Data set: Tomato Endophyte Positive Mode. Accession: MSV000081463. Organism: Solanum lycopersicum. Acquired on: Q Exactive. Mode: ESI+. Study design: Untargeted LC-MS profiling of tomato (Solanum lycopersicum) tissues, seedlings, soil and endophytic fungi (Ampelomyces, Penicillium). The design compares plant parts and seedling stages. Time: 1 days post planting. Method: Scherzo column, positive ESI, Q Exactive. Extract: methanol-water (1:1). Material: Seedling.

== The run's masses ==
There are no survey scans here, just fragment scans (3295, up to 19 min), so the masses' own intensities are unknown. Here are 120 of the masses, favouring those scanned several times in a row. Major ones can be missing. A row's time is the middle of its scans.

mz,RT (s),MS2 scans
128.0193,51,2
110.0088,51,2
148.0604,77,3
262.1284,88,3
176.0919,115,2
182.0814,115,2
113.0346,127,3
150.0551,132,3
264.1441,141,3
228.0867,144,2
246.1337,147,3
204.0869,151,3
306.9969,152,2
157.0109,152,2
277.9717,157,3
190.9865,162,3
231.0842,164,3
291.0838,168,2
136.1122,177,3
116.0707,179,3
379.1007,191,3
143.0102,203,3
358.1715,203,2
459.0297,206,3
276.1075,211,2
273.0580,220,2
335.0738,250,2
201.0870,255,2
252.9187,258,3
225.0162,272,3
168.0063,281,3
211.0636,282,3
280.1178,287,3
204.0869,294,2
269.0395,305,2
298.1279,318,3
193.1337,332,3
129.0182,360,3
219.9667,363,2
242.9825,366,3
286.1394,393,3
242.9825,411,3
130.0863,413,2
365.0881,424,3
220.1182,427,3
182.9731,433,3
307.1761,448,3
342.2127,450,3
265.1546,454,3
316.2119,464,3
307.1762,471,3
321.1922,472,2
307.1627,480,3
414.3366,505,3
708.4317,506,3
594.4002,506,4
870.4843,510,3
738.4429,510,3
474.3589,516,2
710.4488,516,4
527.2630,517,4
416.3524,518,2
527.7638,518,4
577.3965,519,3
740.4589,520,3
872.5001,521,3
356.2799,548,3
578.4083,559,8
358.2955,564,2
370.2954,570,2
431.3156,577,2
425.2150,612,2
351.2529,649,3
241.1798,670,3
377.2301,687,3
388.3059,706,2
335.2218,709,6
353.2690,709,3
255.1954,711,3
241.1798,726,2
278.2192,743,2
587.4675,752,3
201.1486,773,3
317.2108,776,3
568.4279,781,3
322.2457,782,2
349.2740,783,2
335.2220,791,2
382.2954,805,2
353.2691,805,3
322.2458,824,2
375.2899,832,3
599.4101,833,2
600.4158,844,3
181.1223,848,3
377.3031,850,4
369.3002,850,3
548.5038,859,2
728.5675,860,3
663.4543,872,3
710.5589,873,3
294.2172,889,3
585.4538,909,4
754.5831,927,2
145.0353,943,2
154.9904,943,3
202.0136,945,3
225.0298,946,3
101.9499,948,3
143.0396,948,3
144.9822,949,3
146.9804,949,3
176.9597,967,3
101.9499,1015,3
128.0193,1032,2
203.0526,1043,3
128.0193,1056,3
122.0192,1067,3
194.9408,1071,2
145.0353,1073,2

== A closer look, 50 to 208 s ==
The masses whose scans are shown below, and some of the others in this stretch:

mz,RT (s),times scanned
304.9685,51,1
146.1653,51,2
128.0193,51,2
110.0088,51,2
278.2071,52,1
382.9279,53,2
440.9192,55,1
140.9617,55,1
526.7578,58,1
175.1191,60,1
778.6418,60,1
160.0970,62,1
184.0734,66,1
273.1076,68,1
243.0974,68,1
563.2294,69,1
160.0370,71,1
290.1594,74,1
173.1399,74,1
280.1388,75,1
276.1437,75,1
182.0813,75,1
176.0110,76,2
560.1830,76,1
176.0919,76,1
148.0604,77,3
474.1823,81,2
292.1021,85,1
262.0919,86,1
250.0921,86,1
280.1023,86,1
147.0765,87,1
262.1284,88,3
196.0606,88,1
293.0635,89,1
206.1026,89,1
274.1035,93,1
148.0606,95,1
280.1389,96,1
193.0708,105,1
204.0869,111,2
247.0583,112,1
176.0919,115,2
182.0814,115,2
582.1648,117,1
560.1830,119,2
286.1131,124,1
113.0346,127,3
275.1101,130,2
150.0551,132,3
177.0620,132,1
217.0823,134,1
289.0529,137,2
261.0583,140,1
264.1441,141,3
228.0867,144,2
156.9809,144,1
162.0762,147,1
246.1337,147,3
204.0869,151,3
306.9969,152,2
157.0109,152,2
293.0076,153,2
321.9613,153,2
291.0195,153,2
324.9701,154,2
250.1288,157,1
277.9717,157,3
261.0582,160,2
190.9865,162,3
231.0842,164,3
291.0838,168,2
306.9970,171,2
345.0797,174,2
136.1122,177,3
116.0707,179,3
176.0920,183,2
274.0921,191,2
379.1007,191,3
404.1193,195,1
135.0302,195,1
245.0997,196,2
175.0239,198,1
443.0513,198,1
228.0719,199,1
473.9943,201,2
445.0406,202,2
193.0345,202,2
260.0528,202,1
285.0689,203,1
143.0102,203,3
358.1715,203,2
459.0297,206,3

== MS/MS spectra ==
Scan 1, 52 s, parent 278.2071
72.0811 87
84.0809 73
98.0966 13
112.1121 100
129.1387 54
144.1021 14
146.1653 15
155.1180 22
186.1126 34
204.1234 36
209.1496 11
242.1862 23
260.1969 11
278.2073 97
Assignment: Ion C12H28N3O4+, likely [M+H]+ of C12H27N3O4; structure open. (p = 0.94).
Assigned peaks: m/z 72.0811 C4H10N+ | m/z 84.0809 C5H10N+ | m/z 98.0966 C6H12N+ | m/z 112.1121 C7H14N+ | m/z 129.1387 C7H17N2+ | m/z 144.1021 C7H14NO2+ | m/z 146.1653 C7H20N3+ | m/z 186.1126 C9H16NO3+ | m/z 204.1234 C9H18NO4+ | m/z 209.1496 C8H21N2O4+ | m/z 242.1862 C12H24N3O2+ | m/z 260.1969 C12H26N3O3+ | m/z 278.2073 precursor

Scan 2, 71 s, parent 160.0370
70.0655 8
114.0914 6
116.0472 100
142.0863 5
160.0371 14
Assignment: Ion C7H7NNaO2+, likely [M+Na]+ of C7H7NO2; structure open. (p = 0.96).
Assigned peaks: m/z 116.0472 C6H7NNa+ | m/z 160.0371 precursor
Candidates for C7H7NO2 [M+Na]+, with the chance of each: 2-Pyridylacetic acid, O=C(O)Cc1ccccn1: 0.12 | 6-methylpyridine-2-carboxylic acid, Cc1cccc(C(=O)O)n1: 0.06 | none of these: 0.82

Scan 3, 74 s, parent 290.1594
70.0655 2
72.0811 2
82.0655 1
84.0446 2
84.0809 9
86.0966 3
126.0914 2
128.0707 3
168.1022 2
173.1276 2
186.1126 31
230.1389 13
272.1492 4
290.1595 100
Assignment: Ion formula C13H24NO6+; adduct and structure open. (p = 0.95).
Assigned peaks: m/z 70.0655 C4H8N+ | m/z 72.0811 C4H10N+ | m/z 82.0655 C5H8N+ | m/z 84.0446 C4H6NO+ | m/z 84.0809 C5H10N+ | m/z 86.0966 C5H12N+ | m/z 126.0914 C7H12NO+ | m/z 128.0707 C6H10NO2+ | m/z 168.1022 C9H14NO2+ | m/z 186.1126 C9H16NO3+ | m/z 230.1389 C11H20NO4+ | m/z 272.1492 C13H22NO5+ | m/z 290.1595 precursor

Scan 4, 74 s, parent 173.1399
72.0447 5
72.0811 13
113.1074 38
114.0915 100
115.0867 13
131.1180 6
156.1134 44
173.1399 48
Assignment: Acetylagmatine, C7H16N4O, [M+H]+, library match (level 2). SMILES CC(=O)NCCCCN=C(N)N.
Assigned peaks: m/z 113.1074 C6H13N2+ | m/z 114.0915 C6H12NO+ from *CCCCNC(C)=O | m/z 115.0867 C5H11N2O+ | m/z 131.1180 C6H15N2O+ | m/z 156.1134 C7H14N3O+ | m/z 173.1399 precursor

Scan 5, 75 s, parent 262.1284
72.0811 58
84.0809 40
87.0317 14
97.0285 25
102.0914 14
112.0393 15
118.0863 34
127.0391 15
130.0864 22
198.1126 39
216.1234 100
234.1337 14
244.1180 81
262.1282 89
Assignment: Ion formula C11H20NO6+; adduct and structure open. (p = 1.00).
Assigned peaks: m/z 72.0811 C4H10N+ | m/z 84.0809 C5H10N+ | m/z 97.0285 C5H5O2+ | m/z 102.0914 C5H12NO+ | m/z 112.0393 C5H6NO2+ | m/z 118.0863 C5H12NO2+ | m/z 127.0391 C6H7O3+ | m/z 130.0864 C6H12NO2+ | m/z 198.1126 C10H16NO3+ | m/z 216.1234 C10H18NO4+ | m/z 234.1337 C10H20NO5+ | m/z 244.1180 C11H18NO5+ | m/z 262.1282 precursor

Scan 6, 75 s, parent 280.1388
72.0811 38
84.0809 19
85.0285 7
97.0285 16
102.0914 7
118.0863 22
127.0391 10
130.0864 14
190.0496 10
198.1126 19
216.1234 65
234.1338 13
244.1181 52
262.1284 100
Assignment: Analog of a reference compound (CC(C)(C)C(N)C(=O)OCC(=O)C(O)C(O)C(O)CO); mass difference -14.0157, -CH2. 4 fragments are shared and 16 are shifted. So [M+H]+ of C11H21NO7. Reads as one CH2 fewer (demethylated form or lower homolog). The link is tentative.
Assigned peaks: m/z 72.0811 C4H10N+ | m/z 84.0809 C5H10N+ | m/z 85.0285 C4H5O2+ | m/z 97.0285 C5H5O2+ | m/z 102.0914 C5H12NO+ | m/z 118.0863 C5H12NO2+ | m/z 130.0864 C6H12NO2+ | m/z 198.1126 C10H16NO3+ | m/z 216.1234 C10H18NO4+ | m/z 234.1338 C10H20NO5+ | m/z 244.1181 C11H18NO5+ | m/z 262.1284 C11H20NO6+

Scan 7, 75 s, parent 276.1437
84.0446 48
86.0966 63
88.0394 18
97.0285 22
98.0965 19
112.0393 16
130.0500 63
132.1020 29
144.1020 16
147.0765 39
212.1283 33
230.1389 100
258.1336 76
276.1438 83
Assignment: Tentative composition C12H22NO6+. (p = 0.80).
Assigned peaks: m/z 84.0446 C4H6NO+ | m/z 86.0966 C5H12N+ | m/z 88.0394 C3H6NO2+ | m/z 97.0285 C5H5O2+ | m/z 98.0965 C6H12N+ | m/z 112.0393 C5H6NO2+ | m/z 130.0500 C5H8NO3+ | m/z 132.1020 C6H14NO2+ | m/z 144.1020 C7H14NO2+ | m/z 212.1283 C11H18NO3+ | m/z 230.1389 C11H20NO4+ | m/z 258.1336 C12H20NO5+ | m/z 276.1438 precursor

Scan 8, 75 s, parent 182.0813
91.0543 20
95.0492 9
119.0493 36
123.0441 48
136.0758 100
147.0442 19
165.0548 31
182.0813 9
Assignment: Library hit: Tyrosine; C9H11NO3; [M+H]+; NC(Cc1ccc(O)cc1)C(=O)O.
Assigned peaks: m/z 91.0543 C7H7+ | m/z 95.0492 C6H7O+ | m/z 119.0493 C8H7O+ | m/z 123.0441 C7H7O2+ | m/z 136.0758 C8H10NO+ | m/z 147.0442 C9H7O2+ | m/z 165.0548 C9H9O3+ | m/z 182.0813 precursor

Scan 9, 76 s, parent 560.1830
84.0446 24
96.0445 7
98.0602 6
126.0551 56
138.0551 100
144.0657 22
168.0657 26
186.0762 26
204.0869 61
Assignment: Ion formula C20H34NO17+; adduct and structure open. (p = 0.99).
Assigned peaks: m/z 84.0446 C4H6NO+ | m/z 96.0445 C5H6NO+ | m/z 98.0602 C5H8NO+ | m/z 126.0551 C6H8NO2+ | m/z 138.0551 C7H8NO2+ | m/z 144.0657 C6H10NO3+ | m/z 168.0657 C8H10NO3+ | m/z 186.0762 C8H12NO4+ | m/z 204.0869 C8H14NO5+

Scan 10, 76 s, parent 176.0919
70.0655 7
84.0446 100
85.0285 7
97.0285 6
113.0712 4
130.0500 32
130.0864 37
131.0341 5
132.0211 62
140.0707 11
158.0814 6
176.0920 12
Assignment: Ion C7H14NO4+, likely [M+H]+ of C7H13NO4; structure open. (p = 0.99). Likely class: Carboxylic acids and derivatives.
Assigned peaks: m/z 70.0655 C4H8N+ | m/z 84.0446 C4H6NO+ | m/z 85.0285 C4H5O2+ | m/z 97.0285 C5H5O2+ | m/z 130.0500 C5H8NO3+ | m/z 130.0864 C6H12NO2+ | m/z 131.0341 C5H7O4+ | m/z 140.0707 C7H10NO2+ | m/z 158.0814 C7H12NO3+ | m/z 176.0920 precursor
Candidates for C7H13NO4 [M+H]+, with the chance of each: Poly(gamma-ethyl L-glutamate), CCOC(=O)CCC(N)C(=O)O: 0.57 | none of these: 0.43

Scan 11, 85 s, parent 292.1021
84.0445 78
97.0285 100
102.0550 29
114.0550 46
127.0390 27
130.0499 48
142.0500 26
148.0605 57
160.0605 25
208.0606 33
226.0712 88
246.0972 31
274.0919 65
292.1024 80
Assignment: Ion formula C11H18NO8+; adduct and structure open. (p = 1.00).
Assigned peaks: m/z 84.0445 C4H6NO+ | m/z 97.0285 C5H5O2+ | m/z 102.0550 C4H8NO2+ | m/z 114.0550 C5H8NO2+ | m/z 127.0390 C6H7O3+ | m/z 130.0499 C5H8NO3+ | m/z 142.0500 C6H8NO3+ | m/z 148.0605 C5H10NO4+ | m/z 160.0605 C6H10NO4+ | m/z 208.0606 C10H10NO4+ | m/z 226.0712 C10H12NO5+ | m/z 246.0972 C10H16NO6+ | m/z 274.0919 C11H16NO7+ | m/z 292.1024 precursor

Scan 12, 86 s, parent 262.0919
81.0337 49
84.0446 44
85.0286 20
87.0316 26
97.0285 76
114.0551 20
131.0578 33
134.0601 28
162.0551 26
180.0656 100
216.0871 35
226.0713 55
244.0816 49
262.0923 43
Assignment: Ion formula C10H16NO7+; adduct and structure open. (p = 0.94).
Assigned peaks: m/z 81.0337 C5H5O+ | m/z 84.0446 C4H6NO+ | m/z 85.0286 C4H5O2+ | m/z 97.0285 C5H5O2+ | m/z 114.0551 C5H8NO2+ | m/z 134.0601 C8H8NO+ | m/z 162.0551 C9H8NO2+ | m/z 180.0656 C9H10NO3+ | m/z 216.0871 C9H14NO5+ | m/z 226.0713 C10H12NO5+ | m/z 244.0816 C10H14NO6+ | m/z 262.0923 precursor

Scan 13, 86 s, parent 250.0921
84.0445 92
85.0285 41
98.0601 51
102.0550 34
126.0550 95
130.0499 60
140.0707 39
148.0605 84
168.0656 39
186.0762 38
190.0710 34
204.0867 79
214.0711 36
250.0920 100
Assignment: Ion C9H16NO7+, likely [M+H]+ of C9H15NO7; structure open. (p = 0.91).
Assigned peaks: m/z 84.0445 C4H6NO+ | m/z 85.0285 C4H5O2+ | m/z 98.0601 C5H8NO+ | m/z 102.0550 C4H8NO2+ | m/z 126.0550 C6H8NO2+ | m/z 130.0499 C5H8NO3+ | m/z 140.0707 C7H10NO2+ | m/z 148.0605 C5H10NO4+ | m/z 168.0656 C8H10NO3+ | m/z 186.0762 C8H12NO4+ | m/z 190.0710 C7H12NO5+ | m/z 204.0867 C8H14NO5+ | m/z 214.0711 C9H12NO5+ | m/z 250.0920 precursor
Candidates for C9H15NO7 [M+H]+, with the chance of each: O=C(O)CCC(NCCC(O)C(=O)O)C(=O)O (in silico): 0.15 | CC(N=CC1(O)OCC(O)C(O)C1O)C(=O)O: 0.03 | O=C(O)CCC(NCC(O)CC(=O)O)C(=O)O (in silico): 0.03 | none of these: 0.79

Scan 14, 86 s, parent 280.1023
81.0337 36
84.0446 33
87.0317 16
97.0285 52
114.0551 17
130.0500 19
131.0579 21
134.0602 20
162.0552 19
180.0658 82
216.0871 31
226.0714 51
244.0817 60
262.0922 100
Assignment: Ion C10H18NO8+, likely [M+H]+ of C10H17NO8; structure open. (p = 0.98).
Assigned peaks: m/z 81.0337 C5H5O+ | m/z 84.0446 C4H6NO+ | m/z 97.0285 C5H5O2+ | m/z 114.0551 C5H8NO2+ | m/z 130.0500 C5H8NO3+ | m/z 134.0602 C8H8NO+ | m/z 162.0552 C9H8NO2+ | m/z 180.0658 C9H10NO3+ | m/z 216.0871 C9H14NO5+ | m/z 226.0714 C10H12NO5+ | m/z 244.0817 C10H14NO6+ | m/z 262.0922 C10H16NO7+
Candidates for C10H17NO8 [M+H]+, with the chance of each: O=C(O)CCC(NCC1(O)OCC(O)C1O)C(=O)O (in silico): 0.07 | O=C(O)CCC(NCC(=O)C(O)C(O)CO)C(=O)O (in silico): 0.04 | NC(CCC(=O)O)C(=O)OCC1OC(O)C(O)C1O: 0.04 | none of these: 0.85

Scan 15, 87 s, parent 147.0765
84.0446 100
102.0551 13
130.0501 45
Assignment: C5H10N2O3, seen as [M+H]+. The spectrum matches Glutamine, N=C(O)CCC(N)C(=O)O (MSI level 2).
Assigned peaks: m/z 84.0446 C4H6NO+ | m/z 102.0551 C4H8NO2+ | m/z 130.0501 C5H8NO3+

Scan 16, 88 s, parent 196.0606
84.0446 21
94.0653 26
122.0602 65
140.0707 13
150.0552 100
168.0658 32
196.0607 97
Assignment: Ion formula C9H10NO4+; adduct and structure open. (p = 1.00).
Assigned peaks: m/z 84.0446 C4H6NO+ | m/z 94.0653 C6H8N+ | m/z 122.0602 C7H8NO+ | m/z 140.0707 C7H10NO2+ | m/z 150.0552 C8H8NO2+ | m/z 168.0658 C8H10NO3+ | m/z 196.0607 precursor

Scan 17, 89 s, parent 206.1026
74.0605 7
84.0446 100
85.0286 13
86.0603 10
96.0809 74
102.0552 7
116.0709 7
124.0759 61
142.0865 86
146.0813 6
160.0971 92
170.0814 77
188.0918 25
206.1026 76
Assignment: Ion C8H16NO5+, likely [M+H]+ of C8H15NO5; structure open. (p = 0.98).
Assigned peaks: m/z 74.0605 C3H8NO+ | m/z 84.0446 C4H6NO+ | m/z 85.0286 C4H5O2+ | m/z 86.0603 C4H8NO+ | m/z 96.0809 C6H10N+ | m/z 102.0552 C4H8NO2+ | m/z 116.0709 C5H10NO2+ | m/z 124.0759 C7H10NO+ | m/z 142.0865 C7H12NO2+ | m/z 146.0813 C6H12NO3+ | m/z 160.0971 C7H14NO3+ | m/z 170.0814 C8H12NO3+ | m/z 188.0918 C8H14NO4+ | m/z 206.1026 precursor

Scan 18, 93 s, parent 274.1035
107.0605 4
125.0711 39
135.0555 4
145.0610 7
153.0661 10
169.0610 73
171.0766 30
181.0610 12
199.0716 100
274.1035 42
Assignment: Ion C10H16N3O6+, likely [M+H]+ of C10H15N3O6; structure open. (p = 0.86). Likely class: Carboxylic acids and derivatives.
Assigned peaks: m/z 107.0605 C6H7N2+ | m/z 125.0711 C6H9N2O+ | m/z 135.0555 C7H7N2O+ | m/z 145.0610 C5H9N2O3+ | m/z 153.0661 C7H9N2O2+ | m/z 169.0610 C7H9N2O3+ | m/z 171.0766 C7H11N2O3+ | m/z 181.0610 C8H9N2O3+ | m/z 199.0716 C8H11N2O4+ | m/z 274.1035 precursor

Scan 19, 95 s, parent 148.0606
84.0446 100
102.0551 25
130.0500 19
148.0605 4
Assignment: [M+H]+ of C5H9NO4: glutamic acid, NC(CCC(=O)O)C(=O)O. (p = 0.94).
Assigned peaks: m/z 84.0446 C4H6NO+ | m/z 102.0551 C4H8NO2+ | m/z 130.0500 C5H8NO3+ | m/z 148.0605 precursor
Candidates for C5H9NO4 [M+H]+, with the chance of each: glutamic acid, NC(CCC(=O)O)C(=O)O: 0.94 | none of these: 0.06

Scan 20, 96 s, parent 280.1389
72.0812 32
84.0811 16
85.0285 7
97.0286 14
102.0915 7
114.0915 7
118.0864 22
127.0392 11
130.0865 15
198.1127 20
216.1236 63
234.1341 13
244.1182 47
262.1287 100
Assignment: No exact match. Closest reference: a known compound, CC(C)(C)C(N)C(=O)OCC(=O)C(O)C(O)C(O)CO ([M+H]+ 294.1547), shifted by -14.0157 (-CH2). (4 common, 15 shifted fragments) Ion C11H22NO7+, neutral C11H21NO7. Most simply one CH2 fewer (demethylated form or lower homolog), position undetermined. The formula is firmer than the structure.
Assigned peaks: m/z 72.0812 C4H10N+ | m/z 84.0811 C5H10N+ | m/z 85.0285 C4H5O2+ | m/z 97.0286 C5H5O2+ | m/z 102.0915 C5H12NO+ | m/z 114.0915 C6H12NO+ | m/z 118.0864 C5H12NO2+ | m/z 130.0865 C6H12NO2+ | m/z 198.1127 C10H16NO3+ | m/z 216.1236 C10H18NO4+ | m/z 234.1341 C10H20NO5+ | m/z 244.1182 C11H18NO5+ | m/z 262.1287 C11H20NO6+

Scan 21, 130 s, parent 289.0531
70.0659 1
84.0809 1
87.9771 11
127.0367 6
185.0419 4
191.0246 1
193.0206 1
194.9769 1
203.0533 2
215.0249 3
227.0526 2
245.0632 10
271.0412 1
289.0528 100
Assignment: Ion C9H14NaO9+, likely [M+Na]+ of C9H14O9; structure open. (p = 0.97).
Assigned peaks: m/z 127.0367 C4H8NaO3+ | m/z 185.0419 C6H10NaO5+ | m/z 203.0533 C6H12NaO6+ | m/z 227.0526 C8H12NaO6+ | m/z 245.0632 C8H14NaO7+ | m/z 289.0528 precursor
Candidates for C9H14O9 [M+Na]+, with the chance of each: O=C(O)CC(=O)OCC1OC(O)C(O)C(O)C1O: 0.24 | O=CC(O)C(O)C(O)C(O)COC(=O)CC(=O)O: 0.05 | none of these: 0.71

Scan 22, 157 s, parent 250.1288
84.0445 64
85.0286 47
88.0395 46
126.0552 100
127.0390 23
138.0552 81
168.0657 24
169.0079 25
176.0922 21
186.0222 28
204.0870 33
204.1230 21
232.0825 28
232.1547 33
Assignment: acylcarnitine; CAR 3:0;O2; C10H19NO6; [M+H]+. The places of the oxygens and of any double bond are not determined.
Assigned peaks: m/z 84.0445 C4H6NO+ | m/z 85.0286 C4H5O2+ | m/z 88.0395 C3H6NO2+ | m/z 126.0552 C6H8NO2+ | m/z 127.0390 C6H7O3+ | m/z 138.0552 C7H8NO2+ | m/z 168.0657 C8H10NO3+ | m/z 176.0922 C7H14NO4+ | m/z 204.0870 C8H14NO5+ | m/z 204.1230 C9H18NO4+

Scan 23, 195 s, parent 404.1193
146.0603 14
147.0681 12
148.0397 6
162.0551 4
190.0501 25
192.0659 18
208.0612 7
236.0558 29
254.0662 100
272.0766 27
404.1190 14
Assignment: Tentative composition C16H22NO11+. (p = 0.87).
Assigned peaks: m/z 146.0603 C9H8NO+ | m/z 147.0681 C9H9NO+• | m/z 148.0397 C8H6NO2+ | m/z 162.0551 C9H8NO2+ | m/z 190.0501 C10H8NO3+ | m/z 192.0659 C10H10NO3+ | m/z 208.0612 C10H10NO4+ | m/z 236.0558 C11H10NO5+ | m/z 254.0662 C11H12NO6+ | m/z 272.0766 C11H14NO7+ | m/z 404.1190 precursor

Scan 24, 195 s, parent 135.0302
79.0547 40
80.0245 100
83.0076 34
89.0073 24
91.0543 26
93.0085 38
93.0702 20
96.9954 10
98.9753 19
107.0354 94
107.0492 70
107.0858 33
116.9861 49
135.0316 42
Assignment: Tentative composition C5H3N4O+. This ion alone may not settle the call.

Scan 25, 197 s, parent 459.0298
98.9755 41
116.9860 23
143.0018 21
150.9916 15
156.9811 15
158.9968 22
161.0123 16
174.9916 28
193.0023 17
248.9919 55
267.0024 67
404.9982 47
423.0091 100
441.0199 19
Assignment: Formula only (level 4): C10H20O16P2, [M+H]+.
Assigned peaks: m/z 116.9860 H7O3P2+ | m/z 143.0018 C2H9O3P2+ | m/z 156.9811 C2H7O4P2+ | m/z 158.9968 C2H9O4P2+ | m/z 161.0123 C2H11O4P2+ | m/z 174.9916 C2H9O5P2+ | m/z 193.0023 C2H11O6P2+ | m/z 248.9919 C4H11O8P2+ | m/z 267.0024 C4H13O9P2+ | m/z 404.9982 C10H15O13P2+ | m/z 423.0091 C10H17O14P2+ | m/z 441.0199 C10H19O15P2+

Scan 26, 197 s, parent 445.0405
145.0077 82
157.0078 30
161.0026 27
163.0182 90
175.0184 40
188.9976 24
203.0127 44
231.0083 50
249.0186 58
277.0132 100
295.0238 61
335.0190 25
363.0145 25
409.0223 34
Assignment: Ranked ion formulas (unconfirmed): C12H19N2O12P2+ 0.51; C15H18NaO12S+ 0.48. The first would be C12H18N2O12P2 as [M+H]+. If C12H19N2O12P2+: fragments: 363.0145 C11H13N2O8P2+, 335.0190 C10H13N2O7P2+, 295.0238 C8H13N2O6P2+, 277.0132 C8H11N2O5P2+, 249.0186 C7H11N2O4P2+, 231.0083 C7H9N2O3P2+. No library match.

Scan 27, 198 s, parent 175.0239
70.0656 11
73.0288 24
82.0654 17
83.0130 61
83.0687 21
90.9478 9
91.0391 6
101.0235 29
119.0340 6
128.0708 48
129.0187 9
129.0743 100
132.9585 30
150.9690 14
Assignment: Precursor loses C2H2O3 to 101.0235. Small ions: 129.0187 C5H5O4+, 101.0235 C4H5O3+, 83.0130 C4H3O2+, 73.0288 C3H5O2+. No confident formula. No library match.

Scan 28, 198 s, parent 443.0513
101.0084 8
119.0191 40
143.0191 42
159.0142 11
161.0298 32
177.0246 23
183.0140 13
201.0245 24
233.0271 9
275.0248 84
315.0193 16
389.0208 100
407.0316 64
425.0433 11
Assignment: Precursor loses 2 H2O to 407.0316, 3 H2O to 389.0208. Ranked ion formulas (unconfirmed): C18H14F3N2O6S+ 0.18. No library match.

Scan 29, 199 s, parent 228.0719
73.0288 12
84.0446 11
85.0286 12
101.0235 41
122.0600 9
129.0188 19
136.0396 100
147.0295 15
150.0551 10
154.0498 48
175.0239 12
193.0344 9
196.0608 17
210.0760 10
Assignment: Ion formula C6H14NO8+; adduct and structure open. A better scan would help confirm this.

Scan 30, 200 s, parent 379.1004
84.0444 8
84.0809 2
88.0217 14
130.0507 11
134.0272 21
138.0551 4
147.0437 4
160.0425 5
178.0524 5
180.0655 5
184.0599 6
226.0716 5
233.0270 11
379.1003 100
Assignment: Small ions: 138.0551 C7H8NO2+, 130.0507 C5H8NO3+, 84.0809 C5H10N+, 84.0444 C4H6NO+. Possible markers: 84.0444 (glutamate or glutamine fragment). No confident formula. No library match.

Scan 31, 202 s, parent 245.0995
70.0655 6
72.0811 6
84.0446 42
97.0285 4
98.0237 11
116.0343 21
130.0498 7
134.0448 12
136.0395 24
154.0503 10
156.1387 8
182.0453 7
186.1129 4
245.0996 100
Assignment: Small ions: 98.0237 C4H4NO2+, 84.0446 C4H6NO+, 72.0811 C4H10N+, 70.0655 C4H8N+. Possible markers: 84.0446 (glutamate or glutamine fragment), 70.0655 (proline immonium). No confident formula. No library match.

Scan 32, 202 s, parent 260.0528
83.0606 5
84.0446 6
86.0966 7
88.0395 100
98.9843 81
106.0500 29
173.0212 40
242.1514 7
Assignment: [M+H]+ of C6H14NO8P, probably glycero-3-phosphoserine, NC(COP(=O)(O)OCC(O)CO)C(=O)O. (p = 0.74). Likely class: Glycerophospholipids.
Assigned peaks: m/z 84.0446 C4H6NO+ | m/z 86.0966 C5H12N+ | m/z 88.0395 C3H6NO2+ | m/z 98.9843 H4O4P+ | m/z 106.0500 C3H8NO3+ | m/z 173.0212 C3H10O6P+
Candidates for C6H14NO8P [M+H]+, with the chance of each: glycero-3-phosphoserine, NC(COP(=O)(O)OCC(O)CO)C(=O)O: 0.74 | NC(COP(=O)(O)OC(CO)CO)C(=O)O: 0.05 | none of these: 0.21

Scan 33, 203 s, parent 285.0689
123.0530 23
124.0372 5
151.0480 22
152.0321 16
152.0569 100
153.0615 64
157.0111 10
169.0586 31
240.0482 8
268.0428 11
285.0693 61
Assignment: Tentative composition C9H14N2NaO7+.

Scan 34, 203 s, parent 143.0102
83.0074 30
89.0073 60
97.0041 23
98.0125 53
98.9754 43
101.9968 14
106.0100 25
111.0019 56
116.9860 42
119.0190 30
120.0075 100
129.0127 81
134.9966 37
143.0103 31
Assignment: Tentative composition C7H4NaO2+. This ion alone may not settle the call. Much of the strong signal is not assigned to this ion.

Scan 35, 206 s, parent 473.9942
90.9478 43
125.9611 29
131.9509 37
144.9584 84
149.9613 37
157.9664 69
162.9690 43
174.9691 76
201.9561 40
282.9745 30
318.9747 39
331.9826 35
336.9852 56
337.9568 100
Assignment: Likely inorganic or metal-containing ion. (p = 0.80)

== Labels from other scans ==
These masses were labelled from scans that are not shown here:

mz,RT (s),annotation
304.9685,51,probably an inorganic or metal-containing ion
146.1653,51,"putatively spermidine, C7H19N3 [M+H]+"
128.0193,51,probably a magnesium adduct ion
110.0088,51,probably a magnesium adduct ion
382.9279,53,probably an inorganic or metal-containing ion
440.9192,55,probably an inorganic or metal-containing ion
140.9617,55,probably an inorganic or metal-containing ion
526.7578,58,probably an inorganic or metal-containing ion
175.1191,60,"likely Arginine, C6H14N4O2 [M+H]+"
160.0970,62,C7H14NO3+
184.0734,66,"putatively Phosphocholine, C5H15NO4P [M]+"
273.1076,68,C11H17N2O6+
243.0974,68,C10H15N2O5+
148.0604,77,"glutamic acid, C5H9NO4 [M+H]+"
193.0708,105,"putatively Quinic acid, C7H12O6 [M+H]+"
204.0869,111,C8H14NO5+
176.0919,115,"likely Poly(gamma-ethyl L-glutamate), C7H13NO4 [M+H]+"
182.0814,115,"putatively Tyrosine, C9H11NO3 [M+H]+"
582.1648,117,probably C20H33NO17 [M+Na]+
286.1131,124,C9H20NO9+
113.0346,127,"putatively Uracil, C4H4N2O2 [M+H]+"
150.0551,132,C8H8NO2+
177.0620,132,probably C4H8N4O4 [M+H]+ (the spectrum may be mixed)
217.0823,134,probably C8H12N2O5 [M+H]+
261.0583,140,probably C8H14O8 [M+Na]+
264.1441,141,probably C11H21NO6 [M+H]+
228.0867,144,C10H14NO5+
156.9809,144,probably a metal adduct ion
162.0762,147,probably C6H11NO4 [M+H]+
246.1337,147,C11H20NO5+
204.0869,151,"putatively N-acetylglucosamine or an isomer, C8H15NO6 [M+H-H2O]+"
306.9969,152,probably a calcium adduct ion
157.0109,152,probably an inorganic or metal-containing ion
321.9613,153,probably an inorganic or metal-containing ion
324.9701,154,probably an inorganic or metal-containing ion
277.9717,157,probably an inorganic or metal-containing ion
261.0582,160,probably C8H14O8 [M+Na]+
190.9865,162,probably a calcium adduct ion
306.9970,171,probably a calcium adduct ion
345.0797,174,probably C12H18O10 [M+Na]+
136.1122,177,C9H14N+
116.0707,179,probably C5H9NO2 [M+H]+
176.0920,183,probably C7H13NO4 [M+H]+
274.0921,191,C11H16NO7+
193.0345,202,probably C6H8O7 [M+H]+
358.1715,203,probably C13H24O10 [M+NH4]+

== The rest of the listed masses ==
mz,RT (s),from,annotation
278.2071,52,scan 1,probably C12H27N3O4 [M+H]+
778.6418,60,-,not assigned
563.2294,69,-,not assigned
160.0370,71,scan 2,probably C7H7NO2 [M+Na]+
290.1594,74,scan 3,C13H24NO6+
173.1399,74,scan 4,"putatively Acetylagmatine, C7H16N4O [M+H]+"
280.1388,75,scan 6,probably C11H21NO7 [M+H]+
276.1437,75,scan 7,tentatively C12H22NO6+
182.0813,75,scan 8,"putatively Tyrosine, C9H11NO3 [M+H]+"
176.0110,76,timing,probably [M+K]+ of the molecule that gives 160.0370 (C7H7NO2)
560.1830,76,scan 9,C20H34NO17+
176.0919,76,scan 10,probably C7H13NO4 [M+H]+
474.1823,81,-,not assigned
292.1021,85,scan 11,C11H18NO8+
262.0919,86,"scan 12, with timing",probably [M+H-H2O]+ of the molecule that gives 280.1023 (C10H17NO8)
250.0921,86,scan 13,probably C9H15NO7 [M+H]+
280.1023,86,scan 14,probably C10H17NO8 [M+H]+
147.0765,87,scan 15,"putatively Glutamine, C5H10N2O3 [M+H]+"
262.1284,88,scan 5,C11H20NO6+
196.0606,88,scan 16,C9H10NO4+
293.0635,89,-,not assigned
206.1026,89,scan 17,probably C8H15NO5 [M+H]+
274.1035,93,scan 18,probably C10H15N3O6 [M+H]+
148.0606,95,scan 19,"glutamic acid, C5H9NO4 [M+H]+"
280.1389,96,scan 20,probably C11H21NO7 [M+H]+
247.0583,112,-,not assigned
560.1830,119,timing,probably [M+H]+ of the molecule that gives 582.1648 (C20H33NO17)
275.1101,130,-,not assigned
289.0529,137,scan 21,probably C9H14O9 [M+Na]+
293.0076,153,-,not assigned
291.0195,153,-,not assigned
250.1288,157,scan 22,"CAR 3:0;O2, C10H19NO6 [M+H]+"
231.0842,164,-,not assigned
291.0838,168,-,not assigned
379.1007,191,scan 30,not assigned
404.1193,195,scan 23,tentatively C16H22NO11+
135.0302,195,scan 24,tentatively C5H3N4O+
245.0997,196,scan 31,not assigned
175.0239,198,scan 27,not assigned
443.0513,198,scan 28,not assigned
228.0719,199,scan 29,probably C6H14NO8+
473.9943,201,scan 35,probably an inorganic or metal-containing ion
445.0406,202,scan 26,not assigned
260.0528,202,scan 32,"likely glycero-3-phosphoserine, C6H14NO8P [M+H]+"
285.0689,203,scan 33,tentatively C9H14N2NaO7+
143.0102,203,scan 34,tentatively C7H4NaO2+ (the spectrum may be mixed)
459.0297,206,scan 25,probably C10H20O16P2 [M+H]+

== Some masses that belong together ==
- At 71 s, 2 masses probably come from one molecule, C7H7NO2: 160.0370 [M+Na]+ and 176.0110 [M+K]+.
- At 86 s, 2 masses probably come from one molecule, C10H17NO8: 280.1023 [M+H]+ and 262.0919 [M+H-H2O]+.
- At 117 s, 2 masses probably come from one molecule, C20H33NO17: 582.1648 [M+Na]+ and 560.1830 [M+H]+.